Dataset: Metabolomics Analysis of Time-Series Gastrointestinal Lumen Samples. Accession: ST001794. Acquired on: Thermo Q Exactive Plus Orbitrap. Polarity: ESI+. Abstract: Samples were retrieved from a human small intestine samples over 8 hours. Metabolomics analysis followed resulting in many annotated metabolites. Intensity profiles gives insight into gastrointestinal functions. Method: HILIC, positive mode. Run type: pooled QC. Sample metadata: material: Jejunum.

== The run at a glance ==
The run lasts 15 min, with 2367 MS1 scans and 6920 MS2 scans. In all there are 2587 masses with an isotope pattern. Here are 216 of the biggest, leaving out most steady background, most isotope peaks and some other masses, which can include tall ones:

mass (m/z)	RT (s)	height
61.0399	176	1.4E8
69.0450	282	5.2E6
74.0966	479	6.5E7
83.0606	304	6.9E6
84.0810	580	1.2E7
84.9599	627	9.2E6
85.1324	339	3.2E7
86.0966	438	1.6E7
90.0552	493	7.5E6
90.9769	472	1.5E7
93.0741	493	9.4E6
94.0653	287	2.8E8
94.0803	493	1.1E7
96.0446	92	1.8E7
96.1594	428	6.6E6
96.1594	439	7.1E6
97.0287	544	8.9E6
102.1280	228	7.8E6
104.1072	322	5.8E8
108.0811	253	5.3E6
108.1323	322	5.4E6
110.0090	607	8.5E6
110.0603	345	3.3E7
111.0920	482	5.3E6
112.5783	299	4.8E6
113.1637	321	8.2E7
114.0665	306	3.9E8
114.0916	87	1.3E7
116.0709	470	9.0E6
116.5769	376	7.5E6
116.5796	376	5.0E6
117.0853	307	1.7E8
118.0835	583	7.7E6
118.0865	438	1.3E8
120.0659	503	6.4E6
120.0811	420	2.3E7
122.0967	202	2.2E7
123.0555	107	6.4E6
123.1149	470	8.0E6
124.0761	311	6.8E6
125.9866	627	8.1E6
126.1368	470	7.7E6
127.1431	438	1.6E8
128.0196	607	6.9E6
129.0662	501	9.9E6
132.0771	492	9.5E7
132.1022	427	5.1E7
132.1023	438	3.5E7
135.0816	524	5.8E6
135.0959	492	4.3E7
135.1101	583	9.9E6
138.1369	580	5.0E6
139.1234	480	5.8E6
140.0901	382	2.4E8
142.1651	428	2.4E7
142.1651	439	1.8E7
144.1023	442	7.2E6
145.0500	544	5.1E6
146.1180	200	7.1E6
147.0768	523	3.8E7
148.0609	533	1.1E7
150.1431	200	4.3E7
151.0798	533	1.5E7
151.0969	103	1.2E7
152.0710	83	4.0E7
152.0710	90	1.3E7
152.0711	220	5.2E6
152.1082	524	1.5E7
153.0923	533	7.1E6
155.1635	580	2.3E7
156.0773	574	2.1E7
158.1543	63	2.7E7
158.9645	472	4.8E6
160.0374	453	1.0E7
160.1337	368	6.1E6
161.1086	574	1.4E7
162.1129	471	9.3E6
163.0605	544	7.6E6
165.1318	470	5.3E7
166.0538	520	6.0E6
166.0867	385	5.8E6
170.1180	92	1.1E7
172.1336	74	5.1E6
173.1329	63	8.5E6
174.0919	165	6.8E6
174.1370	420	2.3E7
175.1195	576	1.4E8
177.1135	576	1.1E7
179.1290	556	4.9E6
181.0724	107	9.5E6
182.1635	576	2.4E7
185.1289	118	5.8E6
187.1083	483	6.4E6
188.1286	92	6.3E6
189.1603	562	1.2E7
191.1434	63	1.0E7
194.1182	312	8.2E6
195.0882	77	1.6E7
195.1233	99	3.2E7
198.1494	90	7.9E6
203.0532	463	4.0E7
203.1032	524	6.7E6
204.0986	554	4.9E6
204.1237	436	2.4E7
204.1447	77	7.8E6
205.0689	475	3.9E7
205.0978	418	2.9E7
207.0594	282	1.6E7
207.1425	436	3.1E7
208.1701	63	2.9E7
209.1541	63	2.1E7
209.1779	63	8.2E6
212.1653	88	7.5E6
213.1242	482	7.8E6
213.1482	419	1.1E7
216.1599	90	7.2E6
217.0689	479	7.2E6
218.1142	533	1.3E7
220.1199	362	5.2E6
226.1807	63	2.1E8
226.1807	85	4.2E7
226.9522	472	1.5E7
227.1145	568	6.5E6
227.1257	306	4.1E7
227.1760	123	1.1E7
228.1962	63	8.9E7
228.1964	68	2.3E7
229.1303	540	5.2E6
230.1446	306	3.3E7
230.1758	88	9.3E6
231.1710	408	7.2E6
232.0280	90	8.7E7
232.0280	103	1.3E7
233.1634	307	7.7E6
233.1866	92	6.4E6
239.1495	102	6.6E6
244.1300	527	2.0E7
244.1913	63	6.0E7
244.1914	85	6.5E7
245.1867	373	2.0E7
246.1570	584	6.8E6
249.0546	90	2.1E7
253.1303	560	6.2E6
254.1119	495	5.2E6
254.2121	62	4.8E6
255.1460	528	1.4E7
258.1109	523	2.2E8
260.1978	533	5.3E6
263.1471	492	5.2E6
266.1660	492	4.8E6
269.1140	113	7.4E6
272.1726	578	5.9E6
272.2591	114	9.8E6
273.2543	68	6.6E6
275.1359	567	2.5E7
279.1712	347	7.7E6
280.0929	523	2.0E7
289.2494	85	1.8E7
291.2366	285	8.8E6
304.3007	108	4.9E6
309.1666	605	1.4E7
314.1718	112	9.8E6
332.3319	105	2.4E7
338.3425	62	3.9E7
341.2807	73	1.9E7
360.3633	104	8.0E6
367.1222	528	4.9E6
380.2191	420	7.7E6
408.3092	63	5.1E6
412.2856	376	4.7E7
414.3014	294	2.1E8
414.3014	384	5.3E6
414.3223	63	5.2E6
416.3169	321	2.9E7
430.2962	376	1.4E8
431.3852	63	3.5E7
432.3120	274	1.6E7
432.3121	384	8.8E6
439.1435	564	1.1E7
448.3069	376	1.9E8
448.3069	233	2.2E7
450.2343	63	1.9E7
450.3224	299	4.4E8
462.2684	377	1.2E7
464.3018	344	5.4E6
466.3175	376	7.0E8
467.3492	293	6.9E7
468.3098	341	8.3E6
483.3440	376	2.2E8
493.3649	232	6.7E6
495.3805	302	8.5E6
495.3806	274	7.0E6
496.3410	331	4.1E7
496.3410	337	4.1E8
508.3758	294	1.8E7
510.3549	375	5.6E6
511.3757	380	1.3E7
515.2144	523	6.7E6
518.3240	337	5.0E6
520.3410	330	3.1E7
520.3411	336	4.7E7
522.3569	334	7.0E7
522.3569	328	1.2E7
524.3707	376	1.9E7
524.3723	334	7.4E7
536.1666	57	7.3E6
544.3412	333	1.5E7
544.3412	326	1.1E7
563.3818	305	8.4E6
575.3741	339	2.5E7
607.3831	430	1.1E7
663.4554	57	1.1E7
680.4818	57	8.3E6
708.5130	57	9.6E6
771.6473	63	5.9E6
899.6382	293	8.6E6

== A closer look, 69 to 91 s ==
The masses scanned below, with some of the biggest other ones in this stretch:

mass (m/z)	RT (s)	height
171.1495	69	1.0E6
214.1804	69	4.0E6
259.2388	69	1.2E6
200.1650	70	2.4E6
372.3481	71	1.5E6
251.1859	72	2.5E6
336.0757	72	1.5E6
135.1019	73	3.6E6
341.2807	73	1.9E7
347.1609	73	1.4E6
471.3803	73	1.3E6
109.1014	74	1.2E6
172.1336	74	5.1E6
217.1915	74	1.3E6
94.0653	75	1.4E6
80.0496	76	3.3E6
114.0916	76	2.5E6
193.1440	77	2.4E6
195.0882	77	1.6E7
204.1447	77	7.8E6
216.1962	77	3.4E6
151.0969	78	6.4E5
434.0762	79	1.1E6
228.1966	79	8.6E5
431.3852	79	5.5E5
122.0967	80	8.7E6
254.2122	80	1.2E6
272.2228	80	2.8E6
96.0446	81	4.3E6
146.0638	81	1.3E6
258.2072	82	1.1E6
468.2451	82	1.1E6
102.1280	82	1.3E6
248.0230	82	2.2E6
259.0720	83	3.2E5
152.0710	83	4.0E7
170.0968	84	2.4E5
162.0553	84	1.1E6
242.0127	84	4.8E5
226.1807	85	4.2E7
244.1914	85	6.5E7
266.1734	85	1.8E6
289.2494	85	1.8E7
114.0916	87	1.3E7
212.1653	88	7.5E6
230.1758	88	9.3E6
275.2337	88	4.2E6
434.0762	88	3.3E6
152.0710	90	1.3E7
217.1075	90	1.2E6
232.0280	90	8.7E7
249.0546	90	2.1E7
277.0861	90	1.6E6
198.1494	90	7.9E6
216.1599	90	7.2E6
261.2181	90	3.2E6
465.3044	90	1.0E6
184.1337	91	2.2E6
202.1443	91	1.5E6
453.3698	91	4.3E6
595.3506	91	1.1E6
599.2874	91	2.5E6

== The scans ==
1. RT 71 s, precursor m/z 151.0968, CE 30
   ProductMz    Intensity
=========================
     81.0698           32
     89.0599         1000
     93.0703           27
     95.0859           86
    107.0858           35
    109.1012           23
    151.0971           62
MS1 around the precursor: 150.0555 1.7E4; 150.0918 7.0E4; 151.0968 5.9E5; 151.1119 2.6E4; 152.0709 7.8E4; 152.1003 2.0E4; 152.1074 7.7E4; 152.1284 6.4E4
[M+H]+ of C6H14O4, probably Triethylene glycol, OCCOCCOCCO. (p = 0.76).
Ranked candidates for C6H14O4 [M+H]+:
0.76 Triethylene glycol, OCCOCCOCCO
0.24 something else
Peak formulas, by exact mass:
151.0971 C6H15O4+ precursor
89.0599 C4H9O2+ from *CCOCCO

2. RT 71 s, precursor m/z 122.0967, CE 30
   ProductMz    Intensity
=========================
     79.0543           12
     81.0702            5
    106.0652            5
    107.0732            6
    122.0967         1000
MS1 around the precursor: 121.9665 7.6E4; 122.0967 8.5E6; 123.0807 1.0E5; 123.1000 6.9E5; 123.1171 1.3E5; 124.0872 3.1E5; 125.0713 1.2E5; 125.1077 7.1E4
Composition C8H12N+; not identified further. (p = 1.00).
Peak formulas, by exact mass:
122.0967 C8H12N+ precursor
107.0732 C7H9N+•
106.0652 C7H8N+
81.0702 C6H9+
79.0543 C6H7+

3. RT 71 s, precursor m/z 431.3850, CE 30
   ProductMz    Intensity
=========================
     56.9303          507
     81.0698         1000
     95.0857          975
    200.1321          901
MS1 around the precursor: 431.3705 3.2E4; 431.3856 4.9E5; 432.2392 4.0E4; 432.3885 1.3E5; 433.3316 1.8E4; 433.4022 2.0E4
Tentative composition C24H51N2O4+. This scan alone may not settle the call. (p = 0.78).
Peak formulas, by exact mass:
95.0857 C7H11+
81.0698 C6H9+

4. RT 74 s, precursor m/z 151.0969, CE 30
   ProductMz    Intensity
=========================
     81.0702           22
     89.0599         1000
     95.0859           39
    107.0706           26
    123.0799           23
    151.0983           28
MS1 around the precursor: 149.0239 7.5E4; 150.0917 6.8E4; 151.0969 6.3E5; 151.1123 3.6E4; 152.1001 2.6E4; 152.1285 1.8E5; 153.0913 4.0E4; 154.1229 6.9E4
[M+H]+ of C6H14O4, probably Triethylene glycol, OCCOCCOCCO. (p = 0.81).
Ranked candidates for C6H14O4 [M+H]+:
0.81 Triethylene glycol, OCCOCCOCCO
0.19 something else
Peak formulas, by exact mass:
151.0983 C6H15O4+ precursor
89.0599 C4H9O2+ from *CCOCCO

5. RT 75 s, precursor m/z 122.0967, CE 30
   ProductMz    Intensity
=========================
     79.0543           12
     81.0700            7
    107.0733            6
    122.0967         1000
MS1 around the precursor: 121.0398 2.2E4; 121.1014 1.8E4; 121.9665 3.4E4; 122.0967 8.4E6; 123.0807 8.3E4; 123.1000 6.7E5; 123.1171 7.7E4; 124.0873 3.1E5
Composition C8H12N+; not identified further. (p = 1.00).
Peak formulas, by exact mass:
122.0967 C8H12N+ precursor
107.0733 C7H9N+•
81.0700 C6H9+
79.0543 C6H7+

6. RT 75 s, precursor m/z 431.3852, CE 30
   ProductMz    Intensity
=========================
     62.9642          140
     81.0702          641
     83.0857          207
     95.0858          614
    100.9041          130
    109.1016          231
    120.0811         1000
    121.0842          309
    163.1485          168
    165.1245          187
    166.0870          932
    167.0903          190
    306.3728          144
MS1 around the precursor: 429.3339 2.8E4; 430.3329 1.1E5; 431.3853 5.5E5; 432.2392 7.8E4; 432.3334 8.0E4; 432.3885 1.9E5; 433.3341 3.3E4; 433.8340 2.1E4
Tentative composition C24H51N2O4+. This scan alone may not settle the call. (p = 0.78).
Peak formulas, by exact mass:
166.0870 C9H12NO2+
165.1245 C6H17N2O3+
163.1485 C12H19+
120.0811 C8H10N+
109.1016 C8H13+
95.0858 C7H11+
83.0857 C6H11+
81.0702 C6H9+

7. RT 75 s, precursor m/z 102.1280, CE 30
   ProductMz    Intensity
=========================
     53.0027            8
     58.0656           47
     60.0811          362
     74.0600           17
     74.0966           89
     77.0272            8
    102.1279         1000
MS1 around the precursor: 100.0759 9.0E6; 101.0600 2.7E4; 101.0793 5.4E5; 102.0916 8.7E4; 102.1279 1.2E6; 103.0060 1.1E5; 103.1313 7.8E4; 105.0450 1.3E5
Composition C6H16N+; not identified further. (p = 1.00).
Peak formulas, by exact mass:
102.1279 C6H16N+ precursor
74.0966 C4H12N+
60.0811 C3H10N+
58.0656 C3H8N+

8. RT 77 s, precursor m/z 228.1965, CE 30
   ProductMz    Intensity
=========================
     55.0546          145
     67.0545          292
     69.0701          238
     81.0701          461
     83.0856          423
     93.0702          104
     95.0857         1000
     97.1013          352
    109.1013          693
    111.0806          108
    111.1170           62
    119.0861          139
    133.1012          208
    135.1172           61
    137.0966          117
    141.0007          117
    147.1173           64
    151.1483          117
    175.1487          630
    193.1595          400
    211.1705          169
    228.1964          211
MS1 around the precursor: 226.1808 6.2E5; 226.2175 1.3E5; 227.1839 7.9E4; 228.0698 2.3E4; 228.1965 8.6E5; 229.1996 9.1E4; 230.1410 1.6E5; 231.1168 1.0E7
Composition C13H26NO2+; not identified further. (p = 1.00). Likely class: Fatty Acyls.
Peak formulas, by exact mass:
228.1964 C13H26NO2+ precursor
211.1705 C13H23O2+
193.1595 C13H21O+
175.1487 C13H19+
151.1483 C11H19+
147.1173 C11H15+
135.1172 C10H15+
133.1012 C10H13+
119.0861 C9H11+
111.1170 C8H15+
111.0806 C7H11O+
109.1013 C8H13+
97.1013 C7H13+
95.0857 C7H11+
93.0702 C7H9+
83.0856 C6H11+
81.0701 C6H9+
69.0701 C5H9+
67.0545 C5H7+
55.0546 C4H7+

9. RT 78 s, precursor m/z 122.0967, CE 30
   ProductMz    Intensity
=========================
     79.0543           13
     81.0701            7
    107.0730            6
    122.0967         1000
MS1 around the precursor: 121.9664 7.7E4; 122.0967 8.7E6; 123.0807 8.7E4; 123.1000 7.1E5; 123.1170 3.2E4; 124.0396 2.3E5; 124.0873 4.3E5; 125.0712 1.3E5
Composition C8H12N+; not identified further. (p = 1.00).
Peak formulas, by exact mass:
122.0967 C8H12N+ precursor
107.0730 C7H9N+•
81.0701 C6H9+
79.0543 C6H7+

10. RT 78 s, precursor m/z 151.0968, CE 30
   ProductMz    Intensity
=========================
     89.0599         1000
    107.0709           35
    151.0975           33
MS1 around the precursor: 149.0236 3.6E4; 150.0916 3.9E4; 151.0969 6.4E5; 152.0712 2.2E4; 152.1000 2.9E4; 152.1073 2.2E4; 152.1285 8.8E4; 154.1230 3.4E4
Ion C6H15O4+, likely [M+H]+ of C6H14O4; structure open. (p = 0.77).
Ranked candidates for C6H14O4 [M+H]+:
0.41 Triethylene glycol, OCCOCCOCCO
0.59 something else
Peak formulas, by exact mass:
151.0975 C6H15O4+ precursor
89.0599 C4H9O2+

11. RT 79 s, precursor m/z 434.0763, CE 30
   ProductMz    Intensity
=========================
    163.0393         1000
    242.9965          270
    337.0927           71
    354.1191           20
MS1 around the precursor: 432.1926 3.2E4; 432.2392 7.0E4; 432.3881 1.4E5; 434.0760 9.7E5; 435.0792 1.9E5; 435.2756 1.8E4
Composition C16H20NO11S+; not identified further. (p = 0.95).
Peak formulas, by exact mass:
337.0927 C16H17O8+
242.9965 C9H7O6S+
163.0393 C9H7O3+

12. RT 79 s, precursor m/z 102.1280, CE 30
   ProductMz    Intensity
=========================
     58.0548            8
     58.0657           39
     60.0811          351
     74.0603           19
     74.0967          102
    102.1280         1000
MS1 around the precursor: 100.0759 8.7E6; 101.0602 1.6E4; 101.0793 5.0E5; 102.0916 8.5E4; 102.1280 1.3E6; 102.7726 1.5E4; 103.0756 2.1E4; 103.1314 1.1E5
Composition C6H16N+; not identified further. (p = 1.00).
Peak formulas, by exact mass:
102.1280 C6H16N+ precursor
74.0967 C4H12N+
60.0811 C3H10N+
58.0657 C3H8N+

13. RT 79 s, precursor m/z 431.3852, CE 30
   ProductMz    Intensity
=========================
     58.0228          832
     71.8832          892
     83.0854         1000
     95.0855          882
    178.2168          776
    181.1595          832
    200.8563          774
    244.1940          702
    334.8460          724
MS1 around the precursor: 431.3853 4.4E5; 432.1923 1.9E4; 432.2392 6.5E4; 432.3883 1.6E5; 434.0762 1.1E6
Tentative composition C24H51N2O4+. This scan alone may not settle the call. Much of the strong signal is not assigned to this ion.

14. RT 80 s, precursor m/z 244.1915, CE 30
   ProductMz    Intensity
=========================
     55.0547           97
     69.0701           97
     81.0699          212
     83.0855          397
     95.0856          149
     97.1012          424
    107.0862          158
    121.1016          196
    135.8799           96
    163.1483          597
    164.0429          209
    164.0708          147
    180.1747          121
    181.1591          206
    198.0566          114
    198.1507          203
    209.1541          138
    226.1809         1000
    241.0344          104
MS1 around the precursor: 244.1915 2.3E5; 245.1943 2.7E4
Composition C13H26NO3+; not identified further. (p = 1.00).
Peak formulas, by exact mass:
226.1809 C13H24NO2+
209.1541 C13H21O2+
181.1591 C12H21O+
180.1747 C12H22N+
163.1483 C12H19+
121.1016 C9H13+
107.0862 C8H11+
97.1012 C7H13+
95.0856 C7H11+
83.0855 C6H11+
81.0699 C6H9+
69.0701 C5H9+
55.0547 C4H7+

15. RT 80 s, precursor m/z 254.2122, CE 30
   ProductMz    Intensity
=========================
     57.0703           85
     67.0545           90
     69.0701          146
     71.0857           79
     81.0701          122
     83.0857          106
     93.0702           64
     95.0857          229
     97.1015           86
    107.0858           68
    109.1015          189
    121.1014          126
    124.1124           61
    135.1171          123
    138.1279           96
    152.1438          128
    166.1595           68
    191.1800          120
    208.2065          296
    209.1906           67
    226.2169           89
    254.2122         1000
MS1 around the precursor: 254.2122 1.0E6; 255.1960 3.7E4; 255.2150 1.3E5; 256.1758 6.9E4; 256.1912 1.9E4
Composition C15H28NO2+; not identified further. (p = 0.99).
Peak formulas, by exact mass:
254.2122 C15H28NO2+ precursor
226.2169 C14H28NO+
209.1906 C14H25O+
208.2065 C14H26N+
191.1800 C14H23+
166.1595 C11H20N+
152.1438 C10H18N+
138.1279 C9H16N+
135.1171 C10H15+
124.1124 C8H14N+
121.1014 C9H13+
109.1015 C8H13+
107.0858 C8H11+
97.1015 C7H13+
95.0857 C7H11+
93.0702 C7H9+
83.0857 C6H11+
81.0701 C6H9+
71.0857 C5H11+
69.0701 C5H9+
67.0545 C5H7+
57.0703 C4H9+

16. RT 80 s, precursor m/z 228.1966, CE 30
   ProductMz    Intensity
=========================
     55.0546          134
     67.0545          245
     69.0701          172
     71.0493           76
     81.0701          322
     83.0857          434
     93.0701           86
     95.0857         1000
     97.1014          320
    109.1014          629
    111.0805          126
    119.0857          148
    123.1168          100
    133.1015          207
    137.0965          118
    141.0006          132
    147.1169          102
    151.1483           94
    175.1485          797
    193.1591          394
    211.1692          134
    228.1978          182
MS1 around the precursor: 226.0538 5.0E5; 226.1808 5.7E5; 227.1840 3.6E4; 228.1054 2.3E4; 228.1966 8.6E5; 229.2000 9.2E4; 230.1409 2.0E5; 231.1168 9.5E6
Composition C13H26NO2+; not identified further. (p = 1.00). Likely class: Fatty Acyls.
Peak formulas, by exact mass:
228.1978 C13H26NO2+ precursor
211.1692 C13H23O2+
193.1591 C13H21O+
175.1485 C13H19+
151.1483 C11H19+
147.1169 C11H15+
133.1015 C10H13+
123.1168 C9H15+
119.0857 C9H11+
111.0805 C7H11O+
109.1014 C8H13+
97.1014 C7H13+
95.0857 C7H11+
93.0701 C7H9+
83.0857 C6H11+
81.0701 C6H9+
71.0493 C4H7O+
69.0701 C5H9+
67.0545 C5H7+
55.0546 C4H7+

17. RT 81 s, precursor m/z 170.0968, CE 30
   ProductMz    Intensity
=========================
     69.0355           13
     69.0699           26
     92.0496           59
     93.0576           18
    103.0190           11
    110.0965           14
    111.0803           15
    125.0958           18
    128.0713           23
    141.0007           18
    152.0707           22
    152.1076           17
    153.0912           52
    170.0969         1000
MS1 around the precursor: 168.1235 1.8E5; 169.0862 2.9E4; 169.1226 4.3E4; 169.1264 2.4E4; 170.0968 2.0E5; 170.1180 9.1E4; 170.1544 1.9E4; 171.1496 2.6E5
Composition C12H12N+; not identified further. May be an in-source fragment.

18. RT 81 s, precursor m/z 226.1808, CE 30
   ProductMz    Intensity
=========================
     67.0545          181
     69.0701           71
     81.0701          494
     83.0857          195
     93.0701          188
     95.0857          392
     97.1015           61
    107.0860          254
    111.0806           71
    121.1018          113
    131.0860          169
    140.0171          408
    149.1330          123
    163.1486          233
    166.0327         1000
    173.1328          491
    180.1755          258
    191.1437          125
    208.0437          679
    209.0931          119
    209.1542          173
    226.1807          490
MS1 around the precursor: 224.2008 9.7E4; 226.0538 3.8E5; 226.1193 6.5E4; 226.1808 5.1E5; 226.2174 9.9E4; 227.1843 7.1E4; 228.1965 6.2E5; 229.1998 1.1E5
Appears at about the same time as scan 14, and the two masses fit one molecule, C13H25NO3, as [M+H]+ there and [M+H-H2O]+ here. The ion is then C13H24NO2+.
Peak formulas, by exact mass:
226.1807 C13H24NO2+ precursor
209.1542 C13H21O2+
191.1437 C13H19O+
180.1755 C12H22N+
173.1328 C13H17+
163.1486 C12H19+
149.1330 C11H17+
131.0860 C10H11+
121.1018 C9H13+
111.0806 C7H11O+
107.0860 C8H11+
97.1015 C7H13+
95.0857 C7H11+
93.0701 C7H9+
83.0857 C6H11+
81.0701 C6H9+
69.0701 C5H9+
67.0545 C5H7+

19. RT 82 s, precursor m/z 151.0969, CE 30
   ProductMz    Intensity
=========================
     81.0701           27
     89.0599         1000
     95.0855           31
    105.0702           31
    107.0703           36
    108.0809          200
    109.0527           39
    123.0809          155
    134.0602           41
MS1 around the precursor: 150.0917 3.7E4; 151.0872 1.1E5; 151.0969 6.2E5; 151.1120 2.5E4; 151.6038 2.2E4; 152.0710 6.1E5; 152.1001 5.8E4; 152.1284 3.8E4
[M+H]+ of C6H14O4, probably Triethylene glycol, OCCOCCOCCO. (p = 0.77).
Ranked candidates for C6H14O4 [M+H]+:
0.77 Triethylene glycol, OCCOCCOCCO
0.23 something else
Peak formulas, by exact mass:
89.0599 C4H9O2+ from *CCOCCO

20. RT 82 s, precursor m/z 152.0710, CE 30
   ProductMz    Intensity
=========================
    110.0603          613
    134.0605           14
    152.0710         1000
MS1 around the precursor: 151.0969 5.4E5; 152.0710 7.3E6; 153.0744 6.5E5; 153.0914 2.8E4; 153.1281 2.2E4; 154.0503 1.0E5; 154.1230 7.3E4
Ion C8H10NO2+, likely [M+H]+ of C8H9NO2; structure open. (p = 0.77).
Ranked candidates for C8H9NO2 [M+H]+:
0.41 Acetaminophen, CC(=O)Nc1ccc(O)cc1
0.03 3-Acetamidophenol, CC(=O)Nc1cccc(O)c1
0.56 something else
Peak formulas, by exact mass:
152.0710 C8H10NO2+ precursor
110.0603 C6H8NO+

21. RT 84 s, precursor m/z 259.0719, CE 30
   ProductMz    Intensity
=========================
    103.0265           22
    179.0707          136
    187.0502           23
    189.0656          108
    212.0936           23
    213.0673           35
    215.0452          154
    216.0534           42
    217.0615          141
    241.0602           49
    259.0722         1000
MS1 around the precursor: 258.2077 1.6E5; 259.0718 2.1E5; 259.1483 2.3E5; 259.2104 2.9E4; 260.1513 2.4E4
Ion C13H11N2O4+, likely [M+H]+ of C13H10N2O4; structure open. (p = 0.89) The spectrum may be mixed.
Peak formulas, by exact mass:
259.0722 C13H11N2O4+ precursor
217.0615 C11H9N2O3+
216.0534 C11H8N2O3+•
215.0452 C11H7N2O3+
213.0673 C12H9N2O2+
189.0656 C10H9N2O2+
187.0502 C10H7N2O2+

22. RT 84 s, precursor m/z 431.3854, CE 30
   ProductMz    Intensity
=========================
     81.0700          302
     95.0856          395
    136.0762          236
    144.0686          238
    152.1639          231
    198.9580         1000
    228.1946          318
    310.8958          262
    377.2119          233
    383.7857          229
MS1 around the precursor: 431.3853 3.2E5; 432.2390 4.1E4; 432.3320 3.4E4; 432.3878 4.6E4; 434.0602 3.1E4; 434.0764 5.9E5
By mass alone: 136.0762 C8H10NO+, 95.0856 C7H11+, 81.0700 C6H9+. Formula: undetermined. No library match.

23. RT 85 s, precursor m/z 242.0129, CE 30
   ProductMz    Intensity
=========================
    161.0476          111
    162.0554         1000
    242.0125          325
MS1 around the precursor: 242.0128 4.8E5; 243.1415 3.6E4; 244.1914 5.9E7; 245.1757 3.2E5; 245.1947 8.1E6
Ion C9H8NO5S+, likely [M+H]+ of C9H7NO5S; structure open. This scan alone may not settle the call. (p = 0.92).
Ranked candidates for C9H7NO5S [M+H]+:
0.11 (8-hydroxyquinolin-5-yl) hydrogen sulfate, O=S(=O)(O)Oc1ccc(O)c2ncccc12
0.89 something else
Peak formulas, by exact mass:
242.0125 C9H8NO5S+ precursor
162.0554 C9H8NO2+
161.0476 C9H7NO2+•

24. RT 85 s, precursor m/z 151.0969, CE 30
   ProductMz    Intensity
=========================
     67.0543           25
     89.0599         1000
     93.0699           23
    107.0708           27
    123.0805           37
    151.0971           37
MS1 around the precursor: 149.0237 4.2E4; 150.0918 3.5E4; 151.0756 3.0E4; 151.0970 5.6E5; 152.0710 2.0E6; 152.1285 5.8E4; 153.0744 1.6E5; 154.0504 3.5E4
[M+H]+ of C6H14O4, probably Triethylene glycol, OCCOCCOCCO. (p = 0.81).
Ranked candidates for C6H14O4 [M+H]+:
0.81 Triethylene glycol, OCCOCCOCCO
0.19 something else
Peak formulas, by exact mass:
151.0971 C6H15O4+ precursor
89.0599 C4H9O2+ from *CCOCCO

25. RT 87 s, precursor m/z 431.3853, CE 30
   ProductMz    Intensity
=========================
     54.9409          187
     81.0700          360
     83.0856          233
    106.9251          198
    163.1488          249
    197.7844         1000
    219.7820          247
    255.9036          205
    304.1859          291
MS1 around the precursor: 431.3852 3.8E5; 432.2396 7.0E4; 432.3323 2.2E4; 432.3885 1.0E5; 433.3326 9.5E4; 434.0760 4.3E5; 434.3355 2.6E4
By mass alone: 163.1488 C12H19+, 83.0856 C6H11+, 81.0700 C6H9+. Formula: undetermined. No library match.

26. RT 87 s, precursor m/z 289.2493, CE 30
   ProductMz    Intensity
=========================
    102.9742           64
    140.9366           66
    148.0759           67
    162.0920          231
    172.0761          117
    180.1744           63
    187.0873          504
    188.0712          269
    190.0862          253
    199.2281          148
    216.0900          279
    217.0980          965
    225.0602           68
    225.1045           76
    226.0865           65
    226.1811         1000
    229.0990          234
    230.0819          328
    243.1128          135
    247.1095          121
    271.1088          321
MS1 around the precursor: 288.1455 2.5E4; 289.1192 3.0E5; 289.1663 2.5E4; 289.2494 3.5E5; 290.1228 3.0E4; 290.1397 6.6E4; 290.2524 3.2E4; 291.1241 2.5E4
Tentative composition C15H33N2O3+. This scan alone may not settle the call.

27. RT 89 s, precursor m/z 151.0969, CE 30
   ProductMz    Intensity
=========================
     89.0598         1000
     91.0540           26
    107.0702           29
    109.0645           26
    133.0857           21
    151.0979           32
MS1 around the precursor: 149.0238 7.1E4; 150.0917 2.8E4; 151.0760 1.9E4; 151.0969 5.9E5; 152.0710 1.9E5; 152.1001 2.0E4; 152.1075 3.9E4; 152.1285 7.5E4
[M+H]+ of C6H14O4, probably Triethylene glycol, OCCOCCOCCO. (p = 0.81). Likely class: Organooxygen compounds.
Ranked candidates for C6H14O4 [M+H]+:
0.81 Triethylene glycol, OCCOCCOCCO
0.19 something else
Peak formulas, by exact mass:
151.0979 C6H15O4+ precursor
89.0598 C4H9O2+ from *CCOCCO

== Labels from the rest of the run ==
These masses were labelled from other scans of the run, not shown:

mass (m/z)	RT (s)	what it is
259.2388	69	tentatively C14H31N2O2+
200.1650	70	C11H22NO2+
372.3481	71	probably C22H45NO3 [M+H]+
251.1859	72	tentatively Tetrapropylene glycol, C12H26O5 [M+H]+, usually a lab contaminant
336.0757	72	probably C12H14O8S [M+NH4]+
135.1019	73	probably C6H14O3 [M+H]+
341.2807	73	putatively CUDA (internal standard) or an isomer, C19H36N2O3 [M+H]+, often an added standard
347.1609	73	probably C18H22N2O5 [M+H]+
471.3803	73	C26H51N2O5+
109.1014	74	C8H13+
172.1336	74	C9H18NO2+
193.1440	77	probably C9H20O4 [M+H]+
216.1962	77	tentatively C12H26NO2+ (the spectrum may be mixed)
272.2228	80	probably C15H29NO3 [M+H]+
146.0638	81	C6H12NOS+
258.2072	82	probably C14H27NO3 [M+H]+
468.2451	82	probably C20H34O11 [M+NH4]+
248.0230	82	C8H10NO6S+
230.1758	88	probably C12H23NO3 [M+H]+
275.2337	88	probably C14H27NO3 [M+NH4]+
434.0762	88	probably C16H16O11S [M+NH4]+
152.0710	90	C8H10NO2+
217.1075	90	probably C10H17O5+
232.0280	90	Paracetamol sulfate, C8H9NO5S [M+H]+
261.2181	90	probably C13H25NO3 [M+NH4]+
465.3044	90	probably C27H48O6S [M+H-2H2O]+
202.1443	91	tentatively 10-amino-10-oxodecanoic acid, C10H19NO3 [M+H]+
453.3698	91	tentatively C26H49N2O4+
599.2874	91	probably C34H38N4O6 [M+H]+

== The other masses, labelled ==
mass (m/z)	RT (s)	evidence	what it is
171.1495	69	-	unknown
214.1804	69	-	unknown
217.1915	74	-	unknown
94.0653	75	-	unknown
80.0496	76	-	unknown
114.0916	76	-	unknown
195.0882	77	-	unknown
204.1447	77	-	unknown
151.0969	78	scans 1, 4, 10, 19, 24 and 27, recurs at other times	likely Triethylene glycol, C6H14O4 [M+H]+, usually a lab contaminant (perhaps background, or a peak's tail)
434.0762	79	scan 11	C16H20NO11S+
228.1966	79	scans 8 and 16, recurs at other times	C13H26NO2+ (perhaps background, or a peak's tail)
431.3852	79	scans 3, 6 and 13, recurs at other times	tentatively C24H51N2O4+ (perhaps background, or a peak's tail)
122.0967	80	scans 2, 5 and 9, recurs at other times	C8H12N+ (perhaps background, or a peak's tail)
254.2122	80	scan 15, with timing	probably [M+H-H2O]+ of the molecule that gives 272.2228 (C15H29NO3)
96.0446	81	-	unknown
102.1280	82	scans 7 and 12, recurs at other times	C6H16N+ (perhaps background, or a peak's tail)
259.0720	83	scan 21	probably C13H10N2O4 [M+H]+ (the spectrum may be mixed)
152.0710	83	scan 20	probably C8H9NO2 [M+H]+
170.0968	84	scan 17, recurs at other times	probably C12H12N+ (perhaps background, or a peak's tail)
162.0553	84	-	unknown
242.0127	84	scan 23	probably C9H7NO5S [M+H]+
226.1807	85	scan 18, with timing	probably [M+H-H2O]+ of the molecule that gives 244.1914 (C13H25NO3)
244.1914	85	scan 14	C13H26NO3+, which with 266.1734 and 226.1807 fits [M+H]+ of C13H25NO3
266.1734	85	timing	probably [M+Na]+ of the molecule that gives 244.1914 (C13H25NO3)
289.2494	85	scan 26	tentatively C15H33N2O3+
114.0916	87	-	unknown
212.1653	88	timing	probably [M+H-H2O]+ of the molecule that gives 230.1758 (C12H23NO3)
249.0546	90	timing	probably [M+NH4]+ of the molecule that gives 232.0280 (Paracetamol sulfate)
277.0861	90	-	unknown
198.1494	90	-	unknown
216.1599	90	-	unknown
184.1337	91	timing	probably [M+H-H2O]+ of the molecule that gives 202.1443 (tentatively 10-amino-10-oxodecanoic acid)
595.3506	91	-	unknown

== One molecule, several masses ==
- At 80 s, 2 masses probably come from one molecule, C15H29NO3: 272.2228 [M+H]+ and 254.2122 [M+H-H2O]+.
- At 85 s, 3 masses probably come from one molecule, C13H25NO3: 244.1914 [M+H]+, 266.1734 [M+Na]+ and 226.1807 [M+H-H2O]+.
- At 88 s, 2 masses probably come from one molecule, C12H23NO3: 230.1758 [M+H]+ and 212.1653 [M+H-H2O]+.
- At 90 s, 2 masses probably come from one molecule, Paracetamol sulfate (C8H9NO5S): 232.0280 [M+H]+ and 249.0546 [M+NH4]+.
- At 91 s, 2 masses probably come from one molecule, tentatively 10-amino-10-oxodecanoic acid (C10H19NO3): 202.1443 [M+H]+ and 184.1337 [M+H-H2O]+.